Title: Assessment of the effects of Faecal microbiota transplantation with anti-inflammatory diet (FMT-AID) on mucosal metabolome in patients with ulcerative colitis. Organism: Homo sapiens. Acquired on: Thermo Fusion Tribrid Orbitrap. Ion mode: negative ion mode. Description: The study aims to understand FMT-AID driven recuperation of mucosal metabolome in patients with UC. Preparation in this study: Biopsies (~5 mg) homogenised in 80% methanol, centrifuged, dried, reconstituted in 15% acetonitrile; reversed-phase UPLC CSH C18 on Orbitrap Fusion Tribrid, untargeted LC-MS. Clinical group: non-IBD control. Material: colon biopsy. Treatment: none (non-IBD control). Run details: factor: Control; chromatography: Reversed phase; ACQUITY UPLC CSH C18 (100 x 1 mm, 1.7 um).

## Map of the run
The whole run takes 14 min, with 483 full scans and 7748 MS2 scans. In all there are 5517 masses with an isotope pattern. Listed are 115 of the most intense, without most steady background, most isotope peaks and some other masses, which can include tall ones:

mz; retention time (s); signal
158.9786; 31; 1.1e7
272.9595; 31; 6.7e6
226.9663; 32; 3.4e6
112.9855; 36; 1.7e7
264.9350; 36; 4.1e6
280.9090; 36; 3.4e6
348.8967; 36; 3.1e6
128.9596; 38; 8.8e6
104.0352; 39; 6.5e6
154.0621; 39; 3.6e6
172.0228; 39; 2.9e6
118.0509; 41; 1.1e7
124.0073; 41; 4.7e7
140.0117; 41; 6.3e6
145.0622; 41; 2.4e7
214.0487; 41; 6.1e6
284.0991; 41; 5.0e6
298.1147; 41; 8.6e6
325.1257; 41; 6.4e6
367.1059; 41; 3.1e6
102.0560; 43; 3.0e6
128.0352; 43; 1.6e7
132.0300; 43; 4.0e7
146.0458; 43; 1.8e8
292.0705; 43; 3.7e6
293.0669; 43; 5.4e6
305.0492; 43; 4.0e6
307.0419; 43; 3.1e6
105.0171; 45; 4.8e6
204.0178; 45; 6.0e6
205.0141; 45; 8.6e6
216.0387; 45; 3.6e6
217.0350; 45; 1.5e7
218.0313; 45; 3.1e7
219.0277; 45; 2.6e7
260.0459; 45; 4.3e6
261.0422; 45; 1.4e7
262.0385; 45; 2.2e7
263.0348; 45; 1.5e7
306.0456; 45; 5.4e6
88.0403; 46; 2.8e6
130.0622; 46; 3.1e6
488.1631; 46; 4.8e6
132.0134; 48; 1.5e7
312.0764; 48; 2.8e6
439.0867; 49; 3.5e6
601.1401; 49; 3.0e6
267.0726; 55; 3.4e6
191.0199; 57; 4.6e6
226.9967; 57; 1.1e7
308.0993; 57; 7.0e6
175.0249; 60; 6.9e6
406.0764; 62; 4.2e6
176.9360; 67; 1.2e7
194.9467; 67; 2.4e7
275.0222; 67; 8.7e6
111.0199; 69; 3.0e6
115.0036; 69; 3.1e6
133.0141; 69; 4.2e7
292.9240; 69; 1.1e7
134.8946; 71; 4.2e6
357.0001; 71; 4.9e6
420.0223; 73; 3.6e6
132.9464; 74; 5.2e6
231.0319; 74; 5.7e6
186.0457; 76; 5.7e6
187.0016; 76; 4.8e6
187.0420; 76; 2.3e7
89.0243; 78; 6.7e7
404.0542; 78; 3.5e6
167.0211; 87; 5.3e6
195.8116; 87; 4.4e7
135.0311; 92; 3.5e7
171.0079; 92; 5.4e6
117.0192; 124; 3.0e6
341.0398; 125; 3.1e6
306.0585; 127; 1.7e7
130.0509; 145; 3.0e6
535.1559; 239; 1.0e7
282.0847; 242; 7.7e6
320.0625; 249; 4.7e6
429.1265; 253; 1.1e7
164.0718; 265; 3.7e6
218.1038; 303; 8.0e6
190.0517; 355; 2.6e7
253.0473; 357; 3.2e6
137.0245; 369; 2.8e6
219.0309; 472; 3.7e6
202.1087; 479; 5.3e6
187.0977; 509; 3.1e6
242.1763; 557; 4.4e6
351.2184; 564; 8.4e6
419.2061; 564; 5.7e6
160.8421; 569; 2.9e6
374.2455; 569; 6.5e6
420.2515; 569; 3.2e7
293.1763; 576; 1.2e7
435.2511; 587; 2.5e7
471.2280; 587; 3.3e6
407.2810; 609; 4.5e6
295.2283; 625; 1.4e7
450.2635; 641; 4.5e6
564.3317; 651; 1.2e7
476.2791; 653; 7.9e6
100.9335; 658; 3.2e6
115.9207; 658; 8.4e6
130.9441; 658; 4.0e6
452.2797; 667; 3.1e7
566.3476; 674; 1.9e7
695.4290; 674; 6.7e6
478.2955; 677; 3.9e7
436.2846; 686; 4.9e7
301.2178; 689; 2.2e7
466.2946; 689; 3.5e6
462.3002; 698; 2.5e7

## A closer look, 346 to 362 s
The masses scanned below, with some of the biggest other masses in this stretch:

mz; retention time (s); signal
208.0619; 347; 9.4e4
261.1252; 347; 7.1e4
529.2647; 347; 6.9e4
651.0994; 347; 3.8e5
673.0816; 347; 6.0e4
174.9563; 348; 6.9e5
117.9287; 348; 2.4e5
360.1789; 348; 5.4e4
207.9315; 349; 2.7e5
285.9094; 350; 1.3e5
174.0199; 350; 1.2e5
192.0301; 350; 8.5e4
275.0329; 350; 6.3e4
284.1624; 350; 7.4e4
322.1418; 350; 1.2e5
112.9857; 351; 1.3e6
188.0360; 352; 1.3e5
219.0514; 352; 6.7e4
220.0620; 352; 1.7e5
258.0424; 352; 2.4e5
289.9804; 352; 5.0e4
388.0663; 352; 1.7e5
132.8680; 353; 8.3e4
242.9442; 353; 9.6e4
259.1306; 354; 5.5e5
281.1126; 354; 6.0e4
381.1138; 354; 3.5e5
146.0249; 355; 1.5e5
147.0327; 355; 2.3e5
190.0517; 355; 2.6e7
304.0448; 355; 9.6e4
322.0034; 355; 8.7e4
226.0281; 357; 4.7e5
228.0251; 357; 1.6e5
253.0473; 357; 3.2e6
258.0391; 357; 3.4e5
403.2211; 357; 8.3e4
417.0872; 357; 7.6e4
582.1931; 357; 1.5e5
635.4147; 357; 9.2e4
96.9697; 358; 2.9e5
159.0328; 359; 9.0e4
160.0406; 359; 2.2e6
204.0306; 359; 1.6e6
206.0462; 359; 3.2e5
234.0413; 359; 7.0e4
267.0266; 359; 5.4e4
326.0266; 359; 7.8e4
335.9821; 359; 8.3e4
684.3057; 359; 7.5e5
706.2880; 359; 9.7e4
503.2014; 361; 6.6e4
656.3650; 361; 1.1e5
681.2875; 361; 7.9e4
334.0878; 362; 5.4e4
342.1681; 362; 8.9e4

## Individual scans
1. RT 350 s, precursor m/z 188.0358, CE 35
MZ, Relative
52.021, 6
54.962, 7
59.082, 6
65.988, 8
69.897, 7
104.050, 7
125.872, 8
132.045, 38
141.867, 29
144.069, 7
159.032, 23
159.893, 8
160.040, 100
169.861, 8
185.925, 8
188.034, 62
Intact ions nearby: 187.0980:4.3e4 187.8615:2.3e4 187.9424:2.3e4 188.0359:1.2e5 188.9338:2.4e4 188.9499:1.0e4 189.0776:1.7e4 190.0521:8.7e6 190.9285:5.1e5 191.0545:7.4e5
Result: C10H6NO3-; most likely C10H7NO3 as [M-H]-. No structure assigned. A better scan would help confirm this.
Peak assignments: 104.050 = C7H6N-; 132.045 = C8H6NO-; 159.032 = C9H5NO2-•; 160.040 = C9H6NO2-; 188.034 = C10H6NO3- (precursor)

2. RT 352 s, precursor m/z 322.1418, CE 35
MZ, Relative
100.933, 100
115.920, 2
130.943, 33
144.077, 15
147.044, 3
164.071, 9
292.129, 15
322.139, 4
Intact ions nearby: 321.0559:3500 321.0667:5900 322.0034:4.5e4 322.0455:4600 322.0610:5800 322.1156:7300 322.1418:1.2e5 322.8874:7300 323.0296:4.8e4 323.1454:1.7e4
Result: Composition C15H20N3O5-; not identified further. A better scan would help confirm this. Much of the strong signal is not assigned to this ion.

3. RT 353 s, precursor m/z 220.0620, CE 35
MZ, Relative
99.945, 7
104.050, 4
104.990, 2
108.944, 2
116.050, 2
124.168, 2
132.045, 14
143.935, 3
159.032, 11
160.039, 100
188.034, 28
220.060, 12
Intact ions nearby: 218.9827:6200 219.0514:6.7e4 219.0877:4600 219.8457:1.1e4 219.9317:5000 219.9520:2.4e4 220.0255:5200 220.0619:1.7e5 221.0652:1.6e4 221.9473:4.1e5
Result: Composition C11H10NO4-; not identified further.
Peak assignments: 104.050 = C7H6N-; 132.045 = C8H6NO-; 159.032 = C9H5NO2-•; 160.039 = C9H6NO2-; 188.034 = C10H6NO3-; 220.060 = C11H10NO4- (precursor)

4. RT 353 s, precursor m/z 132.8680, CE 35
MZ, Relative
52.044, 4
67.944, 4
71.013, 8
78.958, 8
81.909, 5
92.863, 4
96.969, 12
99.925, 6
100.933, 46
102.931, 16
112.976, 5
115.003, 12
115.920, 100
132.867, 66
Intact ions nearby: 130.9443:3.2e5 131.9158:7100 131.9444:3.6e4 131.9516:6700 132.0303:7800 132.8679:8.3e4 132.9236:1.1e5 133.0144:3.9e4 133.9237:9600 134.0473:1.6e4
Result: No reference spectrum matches. No formula scored well. The spectrum may be mixed.

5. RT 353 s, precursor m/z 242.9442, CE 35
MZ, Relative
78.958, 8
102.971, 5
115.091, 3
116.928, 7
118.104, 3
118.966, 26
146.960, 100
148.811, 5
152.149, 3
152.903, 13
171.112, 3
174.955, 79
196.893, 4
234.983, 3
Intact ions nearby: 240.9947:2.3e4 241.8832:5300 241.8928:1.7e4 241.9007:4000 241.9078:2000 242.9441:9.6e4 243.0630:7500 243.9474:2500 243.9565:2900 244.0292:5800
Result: Reads as inorganic or metal-containing ion. A better scan would help confirm this.

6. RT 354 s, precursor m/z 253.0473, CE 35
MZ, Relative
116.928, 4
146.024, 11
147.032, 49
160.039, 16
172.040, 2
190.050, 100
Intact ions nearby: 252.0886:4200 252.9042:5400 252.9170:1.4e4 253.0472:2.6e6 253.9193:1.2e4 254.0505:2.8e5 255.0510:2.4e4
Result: C10H9N2O6-; most likely C10H10N2O6 as [M-H]-. No structure assigned.

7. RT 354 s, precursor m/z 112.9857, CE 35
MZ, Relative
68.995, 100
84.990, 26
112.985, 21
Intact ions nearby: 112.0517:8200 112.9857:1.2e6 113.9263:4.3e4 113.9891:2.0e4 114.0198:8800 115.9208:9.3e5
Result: Likely Trifluoroacetic acid, O=C(O)C(F)(F)F (C2HF3O2, [M-H]-).
Peak assignments: 68.995 = CF3-; 84.990 = CF3O-; 112.985 = C2F3O2- (precursor)
Possible structures for C2HF3O2 [M-H]- (probability): Trifluoroacetic acid, O=C(O)C(F)(F)F: 81%; other: 19%

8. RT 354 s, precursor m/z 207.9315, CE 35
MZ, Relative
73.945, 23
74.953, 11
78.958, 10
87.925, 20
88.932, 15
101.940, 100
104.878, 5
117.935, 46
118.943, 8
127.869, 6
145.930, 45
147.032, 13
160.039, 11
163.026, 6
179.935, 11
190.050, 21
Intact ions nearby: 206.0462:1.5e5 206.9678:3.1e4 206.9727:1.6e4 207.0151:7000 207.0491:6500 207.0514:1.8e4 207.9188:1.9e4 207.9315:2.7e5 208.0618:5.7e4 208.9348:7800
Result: Reads as inorganic or metal-containing ion.

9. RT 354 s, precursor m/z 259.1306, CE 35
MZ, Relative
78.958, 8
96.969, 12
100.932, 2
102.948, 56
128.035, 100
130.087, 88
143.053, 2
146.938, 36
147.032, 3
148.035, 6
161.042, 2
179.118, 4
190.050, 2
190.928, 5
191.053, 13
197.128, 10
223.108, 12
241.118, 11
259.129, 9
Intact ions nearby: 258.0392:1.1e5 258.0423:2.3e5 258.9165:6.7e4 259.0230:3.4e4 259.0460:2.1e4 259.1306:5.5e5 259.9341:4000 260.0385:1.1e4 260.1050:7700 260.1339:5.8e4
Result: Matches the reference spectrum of gamma-Glutamylleucine. Formula C11H20N2O5, ion [M-H]-, structure CC(C)CC(NC(=O)CCC(N)C(=O)O)C(=O)O. A positional isomer or stereoisomer could give the same spectrum. Class: Carboxylic acids and derivatives.
Peak assignments: 128.035 = C5H6NO3-; 130.087 = C6H12NO2-; 197.128 = C10H17N2O2-; 223.108 = C11H15N2O3-; 241.118 = C11H17N2O4-; 259.129 = C11H19N2O5- (precursor)

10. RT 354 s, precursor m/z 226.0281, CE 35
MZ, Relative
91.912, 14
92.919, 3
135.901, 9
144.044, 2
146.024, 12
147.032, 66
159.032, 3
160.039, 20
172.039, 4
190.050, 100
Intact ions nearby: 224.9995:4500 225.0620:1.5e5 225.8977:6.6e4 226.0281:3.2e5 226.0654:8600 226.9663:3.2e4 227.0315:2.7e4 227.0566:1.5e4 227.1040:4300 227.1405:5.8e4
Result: Composition C10H9ClNO3-; not identified further.
Peak assignments: 147.032 = C8H5NO2-•; 160.039 = C9H6NO2-; 190.050 = C10H8NO3-

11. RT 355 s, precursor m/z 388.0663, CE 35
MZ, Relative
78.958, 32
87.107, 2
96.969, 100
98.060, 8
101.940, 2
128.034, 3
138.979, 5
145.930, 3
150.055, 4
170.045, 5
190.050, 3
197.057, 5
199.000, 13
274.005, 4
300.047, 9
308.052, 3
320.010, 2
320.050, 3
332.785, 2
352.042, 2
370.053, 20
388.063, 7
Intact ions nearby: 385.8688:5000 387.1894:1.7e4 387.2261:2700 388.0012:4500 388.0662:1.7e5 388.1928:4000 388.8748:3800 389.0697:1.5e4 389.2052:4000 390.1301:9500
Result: [M-H]- of C11H20NO12P; best candidate, uncertain: 5-N-Acetyl-9-O-phospho-neuraminic acid, CC(=O)NC1C(O)CC(O)(C(=O)O)OC1C(O)C(O)COP(=O)(O)O. Class: Organooxygen compounds.
Peak assignments: 78.958 = O3P-; 96.969 = H2O4P-; 98.060 = C5H8NO-; 138.979 = C2H4O5P-; 170.045 = C7H8NO4-; 197.057 = C6H14O5P-; 199.000 = C4H8O7P-; 300.047 = C8H15NO9P-; 370.053 = C11H17NO11P-; 388.063 = C11H19NO12P- (precursor)
Possible structures for C11H20NO12P [M-H]- (probability): 5-N-Acetyl-9-O-phospho-neuraminic acid, CC(=O)NC1C(O)CC(O)(C(=O)O)OC1C(O)C(O)COP(=O)(O)O: 68%; CC(=O)NC(C(O)CC(=O)C(=O)O)C(O)C(O)C(O)COP(=O)(O)O: 14%; other: 18%

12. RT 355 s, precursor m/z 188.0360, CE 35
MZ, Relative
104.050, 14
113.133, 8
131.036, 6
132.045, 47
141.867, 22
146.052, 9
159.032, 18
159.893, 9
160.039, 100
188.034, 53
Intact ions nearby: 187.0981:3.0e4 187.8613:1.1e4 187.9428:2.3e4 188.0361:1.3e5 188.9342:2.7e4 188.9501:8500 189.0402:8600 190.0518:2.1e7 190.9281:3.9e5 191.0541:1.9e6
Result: C10H6NO3-; most likely C10H7NO3 as [M-H]-. No structure assigned.
Peak assignments: 104.050 = C7H6N-; 132.045 = C8H6NO-; 159.032 = C9H5NO2-•; 160.039 = C9H6NO2-; 188.034 = C10H6NO3- (precursor)
Possible structures for C10H7NO3 [M-H]- (probability): [1,3]Dioxolo[4,5-g]isoquinolin-5(6H)-one, O=c1[nH]ccc2cc3c(cc12)OCO3: 7%; 5H-[1,3]dioxolo[4,5-g]quinolin-8-one, O=c1cc[nH]c2cc3c(cc12)OCO3: 4%; other: 89%

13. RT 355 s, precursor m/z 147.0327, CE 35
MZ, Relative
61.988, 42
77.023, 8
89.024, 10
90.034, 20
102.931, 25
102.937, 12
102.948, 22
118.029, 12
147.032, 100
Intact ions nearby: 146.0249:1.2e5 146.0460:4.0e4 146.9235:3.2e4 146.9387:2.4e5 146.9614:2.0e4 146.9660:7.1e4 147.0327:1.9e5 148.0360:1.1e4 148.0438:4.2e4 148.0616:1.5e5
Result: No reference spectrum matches. No formula scored well. The spectrum may be mixed.

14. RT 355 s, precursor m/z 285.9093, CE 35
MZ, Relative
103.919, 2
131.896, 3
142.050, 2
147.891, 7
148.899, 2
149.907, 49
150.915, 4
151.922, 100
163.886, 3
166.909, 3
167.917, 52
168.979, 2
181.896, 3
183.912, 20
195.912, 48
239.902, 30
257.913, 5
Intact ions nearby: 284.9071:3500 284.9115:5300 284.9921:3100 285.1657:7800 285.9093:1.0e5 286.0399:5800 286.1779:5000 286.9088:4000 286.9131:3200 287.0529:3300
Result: Reads as inorganic or metal-containing ion.

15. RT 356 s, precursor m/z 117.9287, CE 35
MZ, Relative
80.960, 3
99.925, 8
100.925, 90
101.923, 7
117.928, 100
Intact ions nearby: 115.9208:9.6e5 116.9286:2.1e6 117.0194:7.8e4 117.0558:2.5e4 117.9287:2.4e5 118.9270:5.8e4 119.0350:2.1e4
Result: Reads as inorganic or metal-containing ion. A better scan would help confirm this.

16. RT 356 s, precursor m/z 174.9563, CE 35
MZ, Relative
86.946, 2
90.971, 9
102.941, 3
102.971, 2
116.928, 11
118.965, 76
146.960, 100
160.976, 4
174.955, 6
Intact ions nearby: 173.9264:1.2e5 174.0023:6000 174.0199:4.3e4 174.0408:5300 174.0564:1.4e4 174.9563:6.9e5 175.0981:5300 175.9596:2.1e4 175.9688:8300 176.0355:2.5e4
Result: Reads as calcium adduct ion (CaC3H3O6-).

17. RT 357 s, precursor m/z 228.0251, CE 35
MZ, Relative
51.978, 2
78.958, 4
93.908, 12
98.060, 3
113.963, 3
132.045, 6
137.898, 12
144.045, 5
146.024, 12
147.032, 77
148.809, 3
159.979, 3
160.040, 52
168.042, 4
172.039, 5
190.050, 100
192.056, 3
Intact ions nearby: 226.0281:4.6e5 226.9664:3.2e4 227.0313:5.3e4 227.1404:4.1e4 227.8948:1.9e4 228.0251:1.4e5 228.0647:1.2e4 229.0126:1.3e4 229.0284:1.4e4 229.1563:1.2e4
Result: Composition C10H9ClNO3-; not identified further. The selected precursor is its M+2 isotope peak.

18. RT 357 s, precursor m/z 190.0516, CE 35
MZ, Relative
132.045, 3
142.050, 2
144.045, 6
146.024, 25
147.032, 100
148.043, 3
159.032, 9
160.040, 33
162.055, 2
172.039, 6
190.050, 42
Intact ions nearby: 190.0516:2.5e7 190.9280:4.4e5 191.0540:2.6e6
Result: Elutes with scan 10, and the two masses fit one molecule, C10H9NO3, as [M+Cl]- there and [M-H]- here. So this ion is probably C10H8NO3-.
Peak assignments: 144.045 = C9H6NO-; 147.032 = C8H5NO2-•; 160.040 = C9H6NO2-; 172.039 = C10H6NO2-; 190.050 = C10H8NO3- (precursor)

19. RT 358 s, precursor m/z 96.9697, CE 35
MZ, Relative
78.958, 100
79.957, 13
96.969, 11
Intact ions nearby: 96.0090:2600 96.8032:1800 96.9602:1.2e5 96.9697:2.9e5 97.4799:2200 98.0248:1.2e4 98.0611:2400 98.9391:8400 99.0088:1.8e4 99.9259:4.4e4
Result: Composition H2O4P-; not identified further. Possibly formed in the source.
Peak assignments: 78.958 = O3P-; 96.969 = H2O4P- (precursor)

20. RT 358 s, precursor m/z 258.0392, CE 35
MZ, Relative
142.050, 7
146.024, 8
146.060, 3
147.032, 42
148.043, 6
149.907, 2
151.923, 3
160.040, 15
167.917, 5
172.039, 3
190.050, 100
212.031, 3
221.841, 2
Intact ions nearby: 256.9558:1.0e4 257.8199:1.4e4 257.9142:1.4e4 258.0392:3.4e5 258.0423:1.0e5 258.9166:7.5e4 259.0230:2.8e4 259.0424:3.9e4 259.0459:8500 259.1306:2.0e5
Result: Comes out with scan 10, and the two masses fit one molecule, C10H9NO3, as [M+Cl]- there and [M-H+HCOONa]- here. So this ion is probably C11H9NNaO5-.
Peak assignments: 147.032 = C8H5NO2-•; 160.040 = C9H6NO2-; 190.050 = C10H8NO3-

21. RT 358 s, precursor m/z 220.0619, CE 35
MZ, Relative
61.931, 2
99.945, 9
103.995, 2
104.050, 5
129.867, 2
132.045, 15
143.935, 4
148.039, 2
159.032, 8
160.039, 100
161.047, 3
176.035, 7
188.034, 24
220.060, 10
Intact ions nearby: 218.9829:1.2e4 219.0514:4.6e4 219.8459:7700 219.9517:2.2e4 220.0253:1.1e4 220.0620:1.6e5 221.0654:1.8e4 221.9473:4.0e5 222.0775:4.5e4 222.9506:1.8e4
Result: Composition C11H10NO4-; not identified further.
Peak assignments: 104.050 = C7H6N-; 132.045 = C8H6NO-; 160.039 = C9H6NO2-; 176.035 = C9H6NO3-; 188.034 = C10H6NO3-; 220.060 = C11H10NO4- (precursor)

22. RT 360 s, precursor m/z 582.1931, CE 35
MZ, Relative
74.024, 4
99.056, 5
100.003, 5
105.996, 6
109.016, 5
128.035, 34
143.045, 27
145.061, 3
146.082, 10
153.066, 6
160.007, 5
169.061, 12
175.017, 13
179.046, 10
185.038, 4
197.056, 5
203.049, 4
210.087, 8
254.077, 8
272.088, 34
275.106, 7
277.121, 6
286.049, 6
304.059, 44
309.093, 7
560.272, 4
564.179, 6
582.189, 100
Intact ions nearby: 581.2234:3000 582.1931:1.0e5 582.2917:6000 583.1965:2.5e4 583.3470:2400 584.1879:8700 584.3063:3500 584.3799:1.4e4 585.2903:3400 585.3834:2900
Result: C21H36N5O10S2-; most likely C21H37N5O10S2 as [M-H]-. No structure assigned.
Peak assignments: 74.024 = C2H4NO2-; 99.056 = C4H7N2O-; 100.003 = C3H2NO3-; 105.996 = C2H4NO2S-; 109.016 = C5H3NO2-•; 128.035 = C5H6NO3-; 143.045 = C5H7N2O3-; 145.061 = C5H9N2O3-; 146.082 = C6H12NO3-; 153.066 = C7H9N2O2-; 160.007 = C5H6NO3S-; 169.061 = C7H9N2O3-; 179.046 = C8H7N2O3-; 197.056 = C8H9N2O4-; 210.087 = C9H12N3O3-; 564.179 = C21H34N5O9S2-; 582.189 = C21H36N5O10S2- (precursor)

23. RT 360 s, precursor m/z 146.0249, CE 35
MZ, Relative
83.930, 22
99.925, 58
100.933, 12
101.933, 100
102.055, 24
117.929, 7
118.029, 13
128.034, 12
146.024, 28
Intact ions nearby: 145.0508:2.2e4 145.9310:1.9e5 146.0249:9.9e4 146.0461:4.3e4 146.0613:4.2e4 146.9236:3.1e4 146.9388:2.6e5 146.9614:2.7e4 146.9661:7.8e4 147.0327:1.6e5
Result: C8H4NO2-; most likely C8H5NO2 as [M-H]-. No structure assigned. Much of the strong signal is not assigned to this ion. The spectrum may be mixed.

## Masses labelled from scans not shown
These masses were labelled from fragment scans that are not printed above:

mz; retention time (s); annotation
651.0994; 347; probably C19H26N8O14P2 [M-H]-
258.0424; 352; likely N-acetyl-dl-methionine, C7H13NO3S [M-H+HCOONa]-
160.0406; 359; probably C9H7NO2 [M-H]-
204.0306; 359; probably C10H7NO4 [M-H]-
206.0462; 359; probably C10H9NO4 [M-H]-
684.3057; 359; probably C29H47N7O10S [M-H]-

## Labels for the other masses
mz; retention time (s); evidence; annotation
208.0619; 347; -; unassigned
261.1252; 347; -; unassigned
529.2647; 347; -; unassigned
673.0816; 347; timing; probably [M+Na-2H]- of the molecule that gives 651.0994 (C19H26N8O14P2)
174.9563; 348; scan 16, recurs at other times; probably a calcium adduct ion (perhaps background, or a peak's tail)
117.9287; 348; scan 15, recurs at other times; probably an inorganic or metal-containing ion (perhaps background, or a peak's tail)
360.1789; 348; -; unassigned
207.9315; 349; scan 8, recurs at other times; probably an inorganic or metal-containing ion (perhaps background, or a peak's tail)
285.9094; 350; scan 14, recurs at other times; probably an inorganic or metal-containing ion (perhaps background, or a peak's tail)
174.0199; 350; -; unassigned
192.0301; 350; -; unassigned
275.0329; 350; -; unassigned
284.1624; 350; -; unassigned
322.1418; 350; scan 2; probably C15H20N3O5- (the spectrum may be mixed)
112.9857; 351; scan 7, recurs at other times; likely Trifluoroacetic acid, C2HF3O2 [M-H]-, usually a lab contaminant (perhaps background, or a peak's tail)
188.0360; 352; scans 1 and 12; probably C10H7NO3 [M-H]-
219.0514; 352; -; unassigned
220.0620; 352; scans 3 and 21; C11H10NO4-
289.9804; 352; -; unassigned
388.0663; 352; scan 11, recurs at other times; tentatively 5-N-Acetyl-9-O-phospho-neuraminic acid, C11H20NO12P [M-H]- (perhaps background, or a peak's tail)
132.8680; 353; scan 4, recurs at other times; unassigned (perhaps background, or a peak's tail)
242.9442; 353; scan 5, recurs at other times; probably an inorganic or metal-containing ion (perhaps background, or a peak's tail)
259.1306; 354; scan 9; putatively gamma-Glutamylleucine or an isomer, C11H20N2O5 [M-H]-
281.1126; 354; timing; probably [M+Na-2H]- of the molecule that gives 259.1306 (putatively gamma-Glutamylleucine or an isomer)
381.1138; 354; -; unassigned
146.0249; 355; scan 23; probably C8H5NO2 [M-H]- (the spectrum may be mixed)
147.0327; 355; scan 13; unassigned
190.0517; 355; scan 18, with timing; probably [M-H]- of the molecule that gives 258.0391 (C10H9NO3)
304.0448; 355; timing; probably [M+CF3COO]- of the molecule that gives 258.0391 (C10H9NO3)
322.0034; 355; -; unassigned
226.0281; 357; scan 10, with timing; probably [M+Cl]- of the molecule that gives 258.0391 (C10H9NO3)
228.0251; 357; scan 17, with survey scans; probably an isotope peak of 226.0281
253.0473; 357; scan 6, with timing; probably [M+NO3]- of the molecule that gives 258.0391 (C10H9NO3)
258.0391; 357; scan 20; probably C10H9NO3 [M-H+HCOONa]-
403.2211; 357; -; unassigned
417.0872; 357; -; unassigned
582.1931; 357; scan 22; probably C21H37N5O10S2 [M-H]-
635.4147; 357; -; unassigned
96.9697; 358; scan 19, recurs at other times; probably H2O4P- (perhaps background, or a peak's tail)
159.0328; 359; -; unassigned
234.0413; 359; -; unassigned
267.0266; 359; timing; probably [M+NO3]- of the molecule that gives 204.0306 (C10H7NO4)
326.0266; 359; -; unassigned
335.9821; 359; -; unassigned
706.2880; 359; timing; probably [M+Na-2H]- of the molecule that gives 684.3057 (C29H47N7O10S)
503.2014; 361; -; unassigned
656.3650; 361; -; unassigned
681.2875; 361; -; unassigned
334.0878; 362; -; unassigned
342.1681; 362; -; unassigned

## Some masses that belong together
- At 347 s, 2 masses probably come from one molecule, C19H26N8O14P2: 651.0994 [M-H]- and 673.0816 [M+Na-2H]-.
- At 354 s, 2 masses probably come from one molecule, putatively gamma-Glutamylleucine or an isomer (C11H20N2O5): 259.1306 [M-H]- and 281.1126 [M+Na-2H]-.
- At 357 s, 5 masses probably come from one molecule, C10H9NO3: 258.0391 [M-H+HCOONa]-, 190.0517 [M-H]-, 226.0281 [M+Cl]-, 253.0473 [M+NO3]- and 304.0448 [M+CF3COO]-.
- At 359 s, 2 masses probably come from one molecule, C10H7NO4: 204.0306 [M-H]- and 267.0266 [M+NO3]-.
- At 359 s, 2 masses probably come from one molecule, C29H47N7O10S: 684.3057 [M-H]- and 706.2880 [M+Na-2H]-.